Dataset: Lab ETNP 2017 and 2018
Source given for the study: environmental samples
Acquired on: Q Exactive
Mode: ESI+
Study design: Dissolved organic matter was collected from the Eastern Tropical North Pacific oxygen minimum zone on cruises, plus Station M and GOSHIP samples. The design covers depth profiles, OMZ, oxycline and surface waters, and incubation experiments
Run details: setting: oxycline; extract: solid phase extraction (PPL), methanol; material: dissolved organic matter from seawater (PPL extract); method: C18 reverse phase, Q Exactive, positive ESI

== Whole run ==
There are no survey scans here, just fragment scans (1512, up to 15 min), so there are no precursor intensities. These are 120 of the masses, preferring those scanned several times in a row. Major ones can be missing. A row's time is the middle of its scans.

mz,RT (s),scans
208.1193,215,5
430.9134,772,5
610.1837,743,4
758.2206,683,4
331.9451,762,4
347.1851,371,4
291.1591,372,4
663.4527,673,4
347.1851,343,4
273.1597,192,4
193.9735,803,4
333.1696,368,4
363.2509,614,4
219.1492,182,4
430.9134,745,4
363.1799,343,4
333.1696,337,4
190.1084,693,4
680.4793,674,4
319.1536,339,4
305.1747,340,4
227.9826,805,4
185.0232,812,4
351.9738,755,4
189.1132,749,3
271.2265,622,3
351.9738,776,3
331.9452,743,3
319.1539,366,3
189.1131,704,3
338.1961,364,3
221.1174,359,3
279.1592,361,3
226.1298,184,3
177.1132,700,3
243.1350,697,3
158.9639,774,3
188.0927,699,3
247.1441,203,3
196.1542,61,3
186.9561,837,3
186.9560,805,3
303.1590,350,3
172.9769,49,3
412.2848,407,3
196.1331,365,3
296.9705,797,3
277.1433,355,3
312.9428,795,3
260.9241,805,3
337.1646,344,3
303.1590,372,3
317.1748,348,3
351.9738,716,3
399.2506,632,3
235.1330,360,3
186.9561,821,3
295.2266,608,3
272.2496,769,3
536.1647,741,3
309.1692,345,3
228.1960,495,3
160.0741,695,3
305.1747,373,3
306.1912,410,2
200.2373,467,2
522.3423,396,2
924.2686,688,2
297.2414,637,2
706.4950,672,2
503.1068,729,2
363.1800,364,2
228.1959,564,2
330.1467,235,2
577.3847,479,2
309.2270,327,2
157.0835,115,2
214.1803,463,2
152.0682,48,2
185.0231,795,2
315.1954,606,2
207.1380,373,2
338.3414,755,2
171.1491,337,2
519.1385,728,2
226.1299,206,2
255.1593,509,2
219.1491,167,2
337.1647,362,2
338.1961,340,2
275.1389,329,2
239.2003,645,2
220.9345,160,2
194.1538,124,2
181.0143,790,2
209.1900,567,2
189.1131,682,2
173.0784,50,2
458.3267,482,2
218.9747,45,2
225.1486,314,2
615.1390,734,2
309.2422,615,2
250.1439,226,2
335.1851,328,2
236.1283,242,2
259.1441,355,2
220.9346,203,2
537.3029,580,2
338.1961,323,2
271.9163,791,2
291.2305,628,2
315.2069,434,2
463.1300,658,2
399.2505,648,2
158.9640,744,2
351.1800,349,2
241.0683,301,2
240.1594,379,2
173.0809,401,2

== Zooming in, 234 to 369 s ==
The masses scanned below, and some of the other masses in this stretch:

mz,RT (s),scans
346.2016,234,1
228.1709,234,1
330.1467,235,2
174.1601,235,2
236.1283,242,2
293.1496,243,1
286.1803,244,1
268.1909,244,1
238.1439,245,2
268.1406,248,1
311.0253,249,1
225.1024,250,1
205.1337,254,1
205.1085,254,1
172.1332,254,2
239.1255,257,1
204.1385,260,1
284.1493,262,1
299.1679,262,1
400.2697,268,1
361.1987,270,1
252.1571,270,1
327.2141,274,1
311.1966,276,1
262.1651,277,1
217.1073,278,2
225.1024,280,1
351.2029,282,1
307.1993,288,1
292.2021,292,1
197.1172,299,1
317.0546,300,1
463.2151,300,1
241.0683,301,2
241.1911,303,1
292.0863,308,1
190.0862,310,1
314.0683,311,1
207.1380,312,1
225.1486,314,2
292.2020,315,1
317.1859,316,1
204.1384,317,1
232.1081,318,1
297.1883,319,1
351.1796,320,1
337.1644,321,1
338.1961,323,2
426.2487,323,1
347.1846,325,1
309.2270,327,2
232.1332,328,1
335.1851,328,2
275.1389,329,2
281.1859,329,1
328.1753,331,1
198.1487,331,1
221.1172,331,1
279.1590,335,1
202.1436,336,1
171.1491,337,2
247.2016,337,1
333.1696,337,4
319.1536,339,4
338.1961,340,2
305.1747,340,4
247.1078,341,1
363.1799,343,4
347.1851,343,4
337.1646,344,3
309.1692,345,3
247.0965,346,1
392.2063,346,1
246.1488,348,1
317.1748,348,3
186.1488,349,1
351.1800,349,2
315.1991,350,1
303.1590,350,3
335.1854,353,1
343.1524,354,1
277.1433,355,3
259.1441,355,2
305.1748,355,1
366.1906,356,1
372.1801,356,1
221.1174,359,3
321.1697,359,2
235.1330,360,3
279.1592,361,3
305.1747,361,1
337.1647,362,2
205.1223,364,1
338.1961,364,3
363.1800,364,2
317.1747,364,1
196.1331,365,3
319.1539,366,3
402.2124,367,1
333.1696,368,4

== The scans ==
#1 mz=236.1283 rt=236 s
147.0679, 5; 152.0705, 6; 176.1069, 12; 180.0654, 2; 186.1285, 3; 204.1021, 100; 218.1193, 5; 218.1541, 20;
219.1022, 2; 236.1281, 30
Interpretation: C13H18NO3+; most likely C13H17NO3 as [M+H]+. No structure assigned.
Peaks:
- 152.0705 = C8H10NO2+
- 176.1069 = C11H14NO+
- 204.1021 = C12H14NO2+
- 236.1281 = precursor

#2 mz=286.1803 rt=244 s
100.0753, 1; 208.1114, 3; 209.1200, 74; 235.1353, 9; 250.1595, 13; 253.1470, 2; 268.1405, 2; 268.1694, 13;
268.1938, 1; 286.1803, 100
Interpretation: Composition C18H24NO2+; not identified further.
Peaks:
- 209.1200 = C15H15N+•
- 235.1353 = C17H17N+•
- 250.1595 = C18H20N+
- 268.1694 = C18H22NO+
- 286.1803 = precursor

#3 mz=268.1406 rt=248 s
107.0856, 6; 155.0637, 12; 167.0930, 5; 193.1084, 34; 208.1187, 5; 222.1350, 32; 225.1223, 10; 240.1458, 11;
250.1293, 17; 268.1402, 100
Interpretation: C11H18N5O3+; most likely C11H17N5O3 as [M+H]+. No structure assigned.
Peaks:
- 107.0856 = C8H11+
- 167.0930 = C7H11N4O+
- 193.1084 = C9H13N4O+
- 208.1187 = C9H14N5O+
- 222.1350 = C10H16N5O+
- 240.1458 = C10H18N5O2+
- 250.1293 = C11H16N5O2+
- 268.1402 = precursor

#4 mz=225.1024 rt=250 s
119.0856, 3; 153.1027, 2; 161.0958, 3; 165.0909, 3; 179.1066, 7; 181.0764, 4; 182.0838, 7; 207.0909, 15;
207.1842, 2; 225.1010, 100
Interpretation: Composition C14H13N2O+; not identified further.
Peaks:
- 181.0764 = C12H9N2+
- 182.0838 = C12H10N2+•
- 207.0909 = C14H11N2+
- 225.1010 = precursor

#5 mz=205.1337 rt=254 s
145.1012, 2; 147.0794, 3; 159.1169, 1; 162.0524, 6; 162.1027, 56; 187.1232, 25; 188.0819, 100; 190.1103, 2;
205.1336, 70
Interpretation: C12H17N2O+; most likely C12H16N2O as [M+H]+. No structure assigned.

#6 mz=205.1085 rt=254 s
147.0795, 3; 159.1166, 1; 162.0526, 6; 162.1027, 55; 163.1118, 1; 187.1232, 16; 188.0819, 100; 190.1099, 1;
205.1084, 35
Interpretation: Composition C10H13N4O+; not identified further. Class: Benzimidazoles.
Peaks:
- 162.1027 = C9H12N3+
- 188.0819 = C10H10N3O+
- 205.1084 = precursor

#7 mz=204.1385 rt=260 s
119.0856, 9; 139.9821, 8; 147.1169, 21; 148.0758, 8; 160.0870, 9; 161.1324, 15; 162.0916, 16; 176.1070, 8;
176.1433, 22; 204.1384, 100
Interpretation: Composition C13H18NO+; not identified further.
Peaks:
- 119.0856 = C9H11+
- 147.1169 = C11H15+
- 148.0758 = C9H10NO+
- 161.1324 = C12H17+
- 162.0916 = C10H12NO+
- 176.1070 = C11H14NO+
- 176.1433 = C12H18N+
- 204.1384 = precursor

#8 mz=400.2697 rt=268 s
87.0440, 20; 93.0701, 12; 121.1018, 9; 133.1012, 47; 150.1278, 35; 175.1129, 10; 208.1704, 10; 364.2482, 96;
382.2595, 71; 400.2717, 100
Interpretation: C21H38NO6+; most likely C21H37NO6 as [M+H]+. No structure assigned.
Peaks:
- 87.0440 = C4H7O2+
- 93.0701 = C7H9+
- 121.1018 = C9H13+
- 133.1012 = C10H13+
- 150.1278 = C10H16N+
- 208.1704 = C13H22NO+
- 364.2482 = C21H34NO4+
- 382.2595 = C21H36NO5+
- 400.2717 = precursor

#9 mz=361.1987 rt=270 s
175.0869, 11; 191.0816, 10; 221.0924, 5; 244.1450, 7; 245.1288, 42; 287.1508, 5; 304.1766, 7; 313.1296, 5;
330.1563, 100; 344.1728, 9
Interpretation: Precursor loses CH5N to 330.1563.

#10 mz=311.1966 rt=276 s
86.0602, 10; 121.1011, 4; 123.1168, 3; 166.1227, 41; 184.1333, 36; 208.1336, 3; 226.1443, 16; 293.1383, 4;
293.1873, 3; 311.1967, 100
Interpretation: Ion formula probably C16H27N2O4+.
Peaks:
- 86.0602 = C4H8NO+
- 121.1011 = C9H13+
- 123.1168 = C9H15+
- 166.1227 = C10H16NO+
- 184.1333 = C10H18NO2+
- 208.1336 = C12H18NO2+
- 226.1443 = C12H20NO3+
- 293.1873 = C16H25N2O3+
- 311.1967 = precursor

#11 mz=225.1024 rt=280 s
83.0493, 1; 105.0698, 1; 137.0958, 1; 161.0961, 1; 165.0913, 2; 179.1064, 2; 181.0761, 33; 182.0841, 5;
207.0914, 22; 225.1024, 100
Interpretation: Composition C14H13N2O+; not identified further.
Peaks:
- 181.0761 = C12H9N2+
- 182.0841 = C12H10N2+•
- 207.0914 = C14H11N2+
- 225.1024 = precursor

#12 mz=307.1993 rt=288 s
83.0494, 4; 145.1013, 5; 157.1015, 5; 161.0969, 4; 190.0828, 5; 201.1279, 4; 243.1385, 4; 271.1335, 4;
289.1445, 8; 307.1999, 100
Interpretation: By mass alone: 83.0494 C5H7O+.

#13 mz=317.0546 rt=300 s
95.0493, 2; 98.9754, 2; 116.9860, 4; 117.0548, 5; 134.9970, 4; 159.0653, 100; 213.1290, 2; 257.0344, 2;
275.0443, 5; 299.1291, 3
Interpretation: Formula candidates: C10H13N4O6S+, score 0.68; C14H15NaO5P+, score 0.09. If right, neutral C10H12N4O6S, [M+H]+. Assuming C10H13N4O6S+: fragments: 275.0443 C8H11N4O5S+, 159.0653 C7H11O4+, 117.0548 C5H9O3+.

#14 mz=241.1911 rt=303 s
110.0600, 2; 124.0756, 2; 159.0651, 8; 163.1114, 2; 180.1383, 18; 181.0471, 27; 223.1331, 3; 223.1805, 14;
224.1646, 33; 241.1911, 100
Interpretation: Composition C13H25N2O2+; not identified further.
Peaks:
- 110.0600 = C6H8NO+
- 124.0756 = C7H10NO+
- 163.1114 = C11H15O+
- 180.1383 = C11H18NO+
- 223.1805 = C13H23N2O+
- 224.1646 = C13H22NO2+
- 241.1911 = precursor

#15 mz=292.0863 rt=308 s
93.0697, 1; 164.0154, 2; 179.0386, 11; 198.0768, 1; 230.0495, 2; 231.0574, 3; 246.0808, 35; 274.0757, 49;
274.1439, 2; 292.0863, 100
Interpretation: C12H14N5O2S+; most likely C12H13N5O2S as [M+H]+. No structure assigned.
Peaks:
- 179.0386 = C7H7N4S+
- 230.0495 = C10H8N5S+
- 246.0808 = C11H12N5S+
- 274.0757 = C12H12N5OS+
- 292.0863 = precursor

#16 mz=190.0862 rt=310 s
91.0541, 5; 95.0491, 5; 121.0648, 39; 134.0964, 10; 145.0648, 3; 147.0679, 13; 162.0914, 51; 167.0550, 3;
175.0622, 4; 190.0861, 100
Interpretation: Composition C11H12NO2+; not identified further.
Peaks:
- 91.0541 = C7H7+
- 95.0491 = C6H7O+
- 121.0648 = C8H9O+
- 134.0964 = C9H12N+
- 145.0648 = C10H9O+
- 147.0679 = C9H9NO+•
- 162.0914 = C10H12NO+
- 190.0861 = precursor

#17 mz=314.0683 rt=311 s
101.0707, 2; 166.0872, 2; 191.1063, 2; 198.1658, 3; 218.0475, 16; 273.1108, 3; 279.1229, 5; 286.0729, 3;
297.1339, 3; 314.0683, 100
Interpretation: Elutes with scan 15, and together they fit one molecule, C12H13N5O2S, as [M+H]+ there and [M+Na]+ here. The ion is then C12H13N5NaO2S+.
Peaks:
- 101.0707 = C4H9N2O+
- 166.0872 = C9H12NO2+
- 191.1063 = C10H13N3O+•
- 218.0475 = C7H9N5NaS+
- 286.0729 = C11H13N5NaOS+
- 314.0683 = precursor

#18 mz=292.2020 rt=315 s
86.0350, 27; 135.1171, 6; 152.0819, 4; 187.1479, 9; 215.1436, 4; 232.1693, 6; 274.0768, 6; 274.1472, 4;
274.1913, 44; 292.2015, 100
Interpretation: C16H26N3O2+; most likely C16H25N3O2 as [M+H]+. No structure assigned.
Peaks:
- 135.1171 = C10H15+
- 152.0819 = C7H10N3O+
- 187.1479 = C14H19+
- 215.1436 = C15H19O+
- 232.1693 = C15H22NO+
- 274.1913 = C16H24N3O+
- 292.2015 = precursor

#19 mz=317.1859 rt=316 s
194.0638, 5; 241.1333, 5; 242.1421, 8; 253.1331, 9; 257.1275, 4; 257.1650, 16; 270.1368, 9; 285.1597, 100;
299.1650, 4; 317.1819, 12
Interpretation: C18H25N2O3+; most likely C18H24N2O3 as [M+H]+. No structure assigned.
Peaks:
- 241.1333 = C15H17N2O+
- 253.1331 = C16H17N2O+
- 257.1650 = C16H21N2O+
- 285.1597 = C17H21N2O2+
Candidates for C18H24N2O3 [M+H]+, with the chance of each:
- Amquinate, CCCc1cc2c(O)c(C(=O)OC)cnc2cc1N(CC)CC, p=43%
- CCC1=C(C)C(=O)NC1=Cc1[nH]c(C)c(C)c1CCC(=O)OC, p=3%
- not listed, p=54%

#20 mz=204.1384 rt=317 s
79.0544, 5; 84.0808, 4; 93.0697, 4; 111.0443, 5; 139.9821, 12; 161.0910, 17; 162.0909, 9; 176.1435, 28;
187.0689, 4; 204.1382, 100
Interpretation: Composition C13H18NO+; not identified further.
Peaks:
- 79.0544 = C6H7+
- 84.0808 = C5H10N+
- 93.0697 = C7H9+
- 162.0909 = C10H12NO+
- 176.1435 = C12H18N+
- 204.1382 = precursor

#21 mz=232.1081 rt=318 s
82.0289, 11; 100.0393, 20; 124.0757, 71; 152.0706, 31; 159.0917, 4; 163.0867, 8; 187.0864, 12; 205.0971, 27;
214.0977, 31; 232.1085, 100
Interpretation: C12H14N3O2+; most likely C12H13N3O2 as [M+H]+. No structure assigned.
Peaks:
- 82.0289 = C4H4NO+
- 100.0393 = C4H6NO2+
- 124.0757 = C7H10NO+
- 152.0706 = C8H10NO2+
- 159.0917 = C10H11N2+
- 163.0867 = C9H11N2O+
- 187.0864 = C11H11N2O+
- 205.0971 = C11H13N2O2+
- 214.0977 = C12H12N3O+
- 232.1085 = precursor
Candidates for C12H13N3O2 [M+H]+, with the chance of each:
- CCc1ccnc(C(=O)NCc2cocn2)c1 (in silico), p=10%
- not listed, p=90%

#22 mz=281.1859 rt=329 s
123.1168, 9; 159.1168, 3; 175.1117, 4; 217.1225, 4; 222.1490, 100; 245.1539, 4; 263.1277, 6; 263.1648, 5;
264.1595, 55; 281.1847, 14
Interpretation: Composition C15H25N2O3+; not identified further.
Peaks:
- 123.1168 = C9H15+
- 222.1490 = C13H20NO2+
- 264.1595 = C15H22NO3+
- 281.1847 = precursor

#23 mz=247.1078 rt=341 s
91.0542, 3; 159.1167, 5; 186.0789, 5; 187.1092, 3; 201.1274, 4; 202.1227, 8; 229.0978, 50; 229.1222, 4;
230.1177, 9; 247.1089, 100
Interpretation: C13H15N2O3+; most likely C13H14N2O3 as [M+H]+. No structure assigned.
Peaks:
- 91.0542 = C7H7+
- 159.1167 = C12H15+
- 186.0789 = C11H10N2O+•
- 229.0978 = C13H13N2O2+
- 247.1089 = precursor

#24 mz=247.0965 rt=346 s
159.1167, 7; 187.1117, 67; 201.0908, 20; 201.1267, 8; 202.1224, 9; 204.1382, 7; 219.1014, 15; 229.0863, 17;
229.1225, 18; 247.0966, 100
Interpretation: Composition C14H15O4+; not identified further.
Peaks:
- 159.1167 = C12H15+
- 201.0908 = C13H13O2+
- 219.1014 = C13H15O3+
- 229.0863 = C14H13O3+
- 247.0966 = precursor

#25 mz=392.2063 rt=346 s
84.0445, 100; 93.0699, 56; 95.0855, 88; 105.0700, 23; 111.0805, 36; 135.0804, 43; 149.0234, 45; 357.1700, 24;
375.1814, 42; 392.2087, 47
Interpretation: Composition C21H30NO6+; not identified further.
Peaks:
- 93.0699 = C7H9+
- 95.0855 = C7H11+
- 105.0700 = C8H9+
- 111.0805 = C7H11O+
- 135.0804 = C9H11O+
- 149.0234 = C8H5O3+
- 357.1700 = C21H25O5+
- 375.1814 = C21H27O6+
- 392.2087 = precursor

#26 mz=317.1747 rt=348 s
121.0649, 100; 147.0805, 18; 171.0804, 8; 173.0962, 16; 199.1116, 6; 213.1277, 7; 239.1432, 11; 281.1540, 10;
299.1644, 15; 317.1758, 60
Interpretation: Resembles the [M+H-H2O]+ spectrum of prednisolone (CC12C=CC(=O)C=C1CCC1C2C(O)CC2(C)C1CCC2(O)C(=O)CO, m/z 343.1904); the precursor differs by -C2H2. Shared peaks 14, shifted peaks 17. That gives C19H25O4+. The scaffold is a hypothesis.
Peaks:
- 121.0649 = C8H9O+
- 147.0805 = C10H11O+
- 171.0804 = C12H11O+
- 173.0962 = C12H13O+
- 199.1116 = C14H15O+
- 213.1277 = C15H17O+
- 239.1432 = C17H19O+
- 281.1540 = C19H21O2+
- 299.1644 = C19H23O3+
- 317.1758 = precursor

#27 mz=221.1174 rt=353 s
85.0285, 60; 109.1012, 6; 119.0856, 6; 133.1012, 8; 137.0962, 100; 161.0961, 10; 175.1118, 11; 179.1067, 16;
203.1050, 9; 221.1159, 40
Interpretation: Composition C13H17O3+; not identified further.
Peaks:
- 85.0285 = C4H5O2+
- 109.1012 = C8H13+
- 119.0856 = C9H11+
- 133.1012 = C10H13+
- 137.0962 = C9H13O+
- 161.0961 = C11H13O+
- 175.1118 = C12H15O+
- 179.1067 = C11H15O2+
- 221.1159 = precursor

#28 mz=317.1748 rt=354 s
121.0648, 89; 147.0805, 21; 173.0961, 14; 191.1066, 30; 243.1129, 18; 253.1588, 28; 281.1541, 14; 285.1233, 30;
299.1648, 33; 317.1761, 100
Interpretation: Composition C19H25O4+; not identified further.
Peaks:
- 121.0648 = C8H9O+
- 147.0805 = C10H11O+
- 173.0961 = C12H13O+
- 191.1066 = C12H15O2+
- 253.1588 = C18H21O+
- 281.1541 = C19H21O2+
- 299.1648 = C19H23O3+
- 317.1761 = precursor

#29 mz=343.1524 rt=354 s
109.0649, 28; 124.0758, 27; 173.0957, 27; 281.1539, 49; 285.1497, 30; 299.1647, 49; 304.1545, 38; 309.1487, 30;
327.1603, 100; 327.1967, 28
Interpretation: C18H24NaO5+; most likely C18H24O5 as [M+Na]+. No structure assigned. This ion alone may not settle the call.
Peaks:
- 109.0649 = C7H9O+
- 173.0957 = C12H13O+
- 285.1497 = C18H21O3+

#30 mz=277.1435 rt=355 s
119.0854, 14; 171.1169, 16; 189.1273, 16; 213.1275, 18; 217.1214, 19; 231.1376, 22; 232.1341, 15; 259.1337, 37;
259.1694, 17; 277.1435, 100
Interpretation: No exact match. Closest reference: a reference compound, CC(C(=O)O)=C1CCC2(C)CCC(=O)C(C)C2C1=O ([M+H]+ 265.1434), shifted by +12.0000 (+C). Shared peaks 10, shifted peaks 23. That gives C16H20O4 ([M+H]+). The scaffold is a hypothesis.
Peaks:
- 119.0854 = C9H11+
- 171.1169 = C13H15+
- 189.1273 = C13H17O+
- 213.1275 = C15H17O+
- 217.1214 = C14H17O2+
- 231.1376 = C15H19O2+
- 259.1337 = C16H19O3+
- 277.1435 = precursor

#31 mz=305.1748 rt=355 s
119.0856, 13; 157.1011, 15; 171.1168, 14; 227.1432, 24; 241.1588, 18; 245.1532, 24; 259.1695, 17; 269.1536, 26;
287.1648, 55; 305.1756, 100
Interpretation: Composition C18H25O4+; not identified further.
Peaks:
- 119.0856 = C9H11+
- 157.1011 = C12H13+
- 171.1168 = C13H15+
- 227.1432 = C16H19O+
- 241.1588 = C17H21O+
- 245.1532 = C16H21O2+
- 259.1695 = C17H23O2+
- 269.1536 = C18H21O2+
- 287.1648 = C18H23O3+
- 305.1756 = precursor

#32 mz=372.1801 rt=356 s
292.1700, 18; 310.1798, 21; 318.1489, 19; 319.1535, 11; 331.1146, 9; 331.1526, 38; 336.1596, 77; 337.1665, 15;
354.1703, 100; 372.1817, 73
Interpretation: Composition C21H26NO5+; not identified further.
Peaks:
- 292.1700 = C20H22NO+
- 310.1798 = C20H24NO2+
- 318.1489 = C21H20NO2+
- 319.1535 = C18H23O5+
- 331.1526 = C19H23O5+
- 336.1596 = C21H22NO3+
- 337.1665 = C21H23NO3+•
- 354.1703 = C21H24NO4+
- 372.1817 = precursor

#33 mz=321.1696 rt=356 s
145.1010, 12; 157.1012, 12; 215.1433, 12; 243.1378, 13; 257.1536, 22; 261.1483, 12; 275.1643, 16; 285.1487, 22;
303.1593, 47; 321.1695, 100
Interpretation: Composition C18H25O5+; not identified further.
Peaks:
- 145.1010 = C11H13+
- 157.1012 = C12H13+
- 215.1433 = C15H19O+
- 243.1378 = C16H19O2+
- 257.1536 = C17H21O2+
- 261.1483 = C16H21O3+
- 275.1643 = C17H23O3+
- 285.1487 = C18H21O3+
- 303.1593 = C18H23O4+
- 321.1695 = precursor

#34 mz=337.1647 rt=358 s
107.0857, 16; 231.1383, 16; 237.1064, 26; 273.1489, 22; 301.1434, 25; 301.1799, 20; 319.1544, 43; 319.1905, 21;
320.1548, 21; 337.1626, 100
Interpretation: C18H25O6+; most likely C18H24O6 as [M+H]+. No structure assigned.
Peaks:
- 107.0857 = C8H11+
- 231.1383 = C15H19O2+
- 273.1489 = C17H21O3+
- 301.1434 = C18H21O4+
- 319.1544 = C18H23O5+
- 337.1626 = precursor

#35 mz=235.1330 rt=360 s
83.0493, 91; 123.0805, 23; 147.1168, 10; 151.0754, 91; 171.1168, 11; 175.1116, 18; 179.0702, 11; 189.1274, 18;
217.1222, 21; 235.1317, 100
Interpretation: Composition C14H19O3+; not identified further.
Peaks:
- 83.0493 = C5H7O+
- 123.0805 = C8H11O+
- 147.1168 = C11H15+
- 151.0754 = C9H11O2+
- 171.1168 = C13H15+
- 175.1116 = C12H15O+
- 179.0702 = C10H11O3+
- 189.1274 = C13H17O+
- 217.1222 = C14H17O2+
- 235.1317 = precursor

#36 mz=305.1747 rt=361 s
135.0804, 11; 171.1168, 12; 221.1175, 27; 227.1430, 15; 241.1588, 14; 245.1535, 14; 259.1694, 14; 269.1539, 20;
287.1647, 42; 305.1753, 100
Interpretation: Composition C18H25O4+; not identified further.
Peaks:
- 135.0804 = C9H11O+
- 171.1168 = C13H15+
- 221.1175 = C13H17O3+
- 227.1430 = C16H19O+
- 241.1588 = C17H21O+
- 245.1535 = C16H21O2+
- 259.1694 = C17H23O2+
- 269.1539 = C18H21O2+
- 287.1647 = C18H23O3+
- 305.1753 = precursor

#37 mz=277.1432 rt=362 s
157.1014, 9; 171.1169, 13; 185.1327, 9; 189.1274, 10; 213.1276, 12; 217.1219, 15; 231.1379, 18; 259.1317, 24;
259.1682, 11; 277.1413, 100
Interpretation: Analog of parthenolide (C=C1C(=O)OC2C1CCC(C)=CCCC1(C)OC21); mass difference +27.9949, +CO. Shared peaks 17, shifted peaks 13. Ion C16H21O4+, neutral C16H20O4. Treat the relationship as a lead only.
Peaks:
- 157.1014 = C12H13+
- 171.1169 = C13H15+
- 185.1327 = C14H17+
- 189.1274 = C13H17O+
- 213.1276 = C15H17O+
- 217.1219 = C14H17O2+
- 231.1379 = C15H19O2+
- 259.1317 = C16H19O3+
- 277.1413 = precursor

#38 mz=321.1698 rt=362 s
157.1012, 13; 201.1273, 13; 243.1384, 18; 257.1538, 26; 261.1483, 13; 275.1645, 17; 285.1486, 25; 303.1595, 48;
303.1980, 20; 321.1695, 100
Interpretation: Composition C18H25O5+; not identified further.
Peaks:
- 157.1012 = C12H13+
- 201.1273 = C14H17O+
- 243.1384 = C16H19O2+
- 257.1538 = C17H21O2+
- 261.1483 = C16H21O3+
- 275.1645 = C17H23O3+
- 285.1486 = C18H21O3+
- 303.1595 = C18H23O4+
- 321.1695 = precursor

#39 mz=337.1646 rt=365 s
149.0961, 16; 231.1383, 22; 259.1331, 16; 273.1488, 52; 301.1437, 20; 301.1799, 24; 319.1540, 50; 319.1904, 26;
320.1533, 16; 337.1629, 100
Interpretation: C18H25O6+; most likely C18H24O6 as [M+H]+. No structure assigned.
Peaks:
- 149.0961 = C10H13O+
- 231.1383 = C15H19O2+
- 259.1331 = C16H19O3+
- 273.1488 = C17H21O3+
- 301.1437 = C18H21O4+
- 319.1540 = C18H23O5+
- 337.1629 = precursor

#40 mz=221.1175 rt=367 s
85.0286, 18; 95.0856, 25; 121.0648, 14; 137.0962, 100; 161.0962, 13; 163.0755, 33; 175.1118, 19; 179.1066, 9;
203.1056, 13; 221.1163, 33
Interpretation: Composition C13H17O3+; not identified further.
Peaks:
- 85.0286 = C4H5O2+
- 95.0856 = C7H11+
- 121.0648 = C8H9O+
- 137.0962 = C9H13O+
- 161.0962 = C11H13O+
- 163.0755 = C10H11O2+
- 175.1118 = C12H15O+
- 179.1066 = C11H15O2+
- 221.1163 = precursor

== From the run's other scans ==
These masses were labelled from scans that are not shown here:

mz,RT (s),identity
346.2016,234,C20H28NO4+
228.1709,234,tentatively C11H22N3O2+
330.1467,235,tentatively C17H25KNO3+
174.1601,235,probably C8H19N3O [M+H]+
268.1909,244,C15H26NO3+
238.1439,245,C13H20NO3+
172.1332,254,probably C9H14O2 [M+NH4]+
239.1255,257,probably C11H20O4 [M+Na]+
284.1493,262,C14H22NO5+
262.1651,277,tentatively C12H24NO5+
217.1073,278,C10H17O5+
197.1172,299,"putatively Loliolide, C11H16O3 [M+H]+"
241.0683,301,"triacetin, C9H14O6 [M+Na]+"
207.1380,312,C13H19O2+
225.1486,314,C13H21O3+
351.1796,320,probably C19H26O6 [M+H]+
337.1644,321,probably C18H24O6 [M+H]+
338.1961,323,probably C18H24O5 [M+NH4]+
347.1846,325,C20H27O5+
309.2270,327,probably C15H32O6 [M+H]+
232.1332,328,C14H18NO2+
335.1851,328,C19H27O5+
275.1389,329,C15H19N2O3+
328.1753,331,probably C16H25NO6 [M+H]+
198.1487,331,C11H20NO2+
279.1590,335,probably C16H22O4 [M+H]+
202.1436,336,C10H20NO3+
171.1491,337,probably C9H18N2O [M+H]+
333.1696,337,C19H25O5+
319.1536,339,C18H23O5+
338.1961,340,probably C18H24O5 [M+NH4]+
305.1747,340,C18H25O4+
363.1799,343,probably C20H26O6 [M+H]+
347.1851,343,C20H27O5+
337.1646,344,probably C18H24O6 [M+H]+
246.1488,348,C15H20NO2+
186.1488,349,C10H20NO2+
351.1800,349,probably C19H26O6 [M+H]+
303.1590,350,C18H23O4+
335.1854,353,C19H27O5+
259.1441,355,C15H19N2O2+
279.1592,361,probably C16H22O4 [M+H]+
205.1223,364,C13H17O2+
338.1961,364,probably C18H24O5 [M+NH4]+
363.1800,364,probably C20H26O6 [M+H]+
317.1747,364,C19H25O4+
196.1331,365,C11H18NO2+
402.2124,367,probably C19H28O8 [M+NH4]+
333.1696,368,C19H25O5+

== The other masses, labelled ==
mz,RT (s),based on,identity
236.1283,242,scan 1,probably C13H17NO3 [M+H]+
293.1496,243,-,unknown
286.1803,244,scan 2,C18H24NO2+
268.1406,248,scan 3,probably C11H17N5O3 [M+H]+
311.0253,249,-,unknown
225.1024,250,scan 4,C14H13N2O+
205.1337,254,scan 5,probably C12H16N2O [M+H]+
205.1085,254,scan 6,C10H13N4O+
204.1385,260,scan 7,C13H18NO+
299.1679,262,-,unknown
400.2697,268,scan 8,probably C21H37NO6 [M+H]+
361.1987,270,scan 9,unknown
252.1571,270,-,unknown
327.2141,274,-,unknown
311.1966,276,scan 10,tentatively C16H27N2O4+
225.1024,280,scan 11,C14H13N2O+
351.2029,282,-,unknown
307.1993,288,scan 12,unknown
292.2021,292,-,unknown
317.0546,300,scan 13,unknown
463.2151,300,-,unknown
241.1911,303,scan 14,C13H25N2O2+
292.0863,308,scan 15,probably C12H13N5O2S [M+H]+
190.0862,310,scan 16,C11H12NO2+
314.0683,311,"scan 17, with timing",probably [M+Na]+ of the molecule that gives 292.0863 (C12H13N5O2S)
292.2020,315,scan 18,probably C16H25N3O2 [M+H]+
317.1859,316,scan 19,probably C18H24N2O3 [M+H]+
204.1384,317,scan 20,C13H18NO+
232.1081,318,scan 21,probably C12H13N3O2 [M+H]+
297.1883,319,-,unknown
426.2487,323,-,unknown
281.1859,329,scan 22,C15H25N2O3+
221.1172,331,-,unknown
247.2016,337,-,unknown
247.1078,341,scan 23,probably C13H14N2O3 [M+H]+
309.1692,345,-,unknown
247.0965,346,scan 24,C14H15O4+
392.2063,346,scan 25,C21H30NO6+
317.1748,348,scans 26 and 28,C19H25O4+
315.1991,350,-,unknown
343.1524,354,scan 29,probably C18H24O5 [M+Na]+
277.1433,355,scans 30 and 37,probably C16H20O4 [M+H]+
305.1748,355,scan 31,C18H25O4+
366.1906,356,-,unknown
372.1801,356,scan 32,C21H26NO5+
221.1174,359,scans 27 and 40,C13H17O3+
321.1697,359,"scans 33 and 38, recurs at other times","C18H25O5+ (perhaps background, or a peak's tail)"
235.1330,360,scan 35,C14H19O3+
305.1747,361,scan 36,C18H25O4+
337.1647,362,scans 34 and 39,probably C18H24O6 [M+H]+
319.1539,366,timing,probably [M+H-H2O]+ of the molecule that gives 337.1647 (C18H24O6)

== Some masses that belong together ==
- At 308 s, 2 masses probably come from one molecule, C12H13N5O2S: 292.0863 [M+H]+ and 314.0683 [M+Na]+.
- At 362 s, 2 masses probably come from one molecule, C18H24O6: 337.1647 [M+H]+ and 319.1539 [M+H-H2O]+.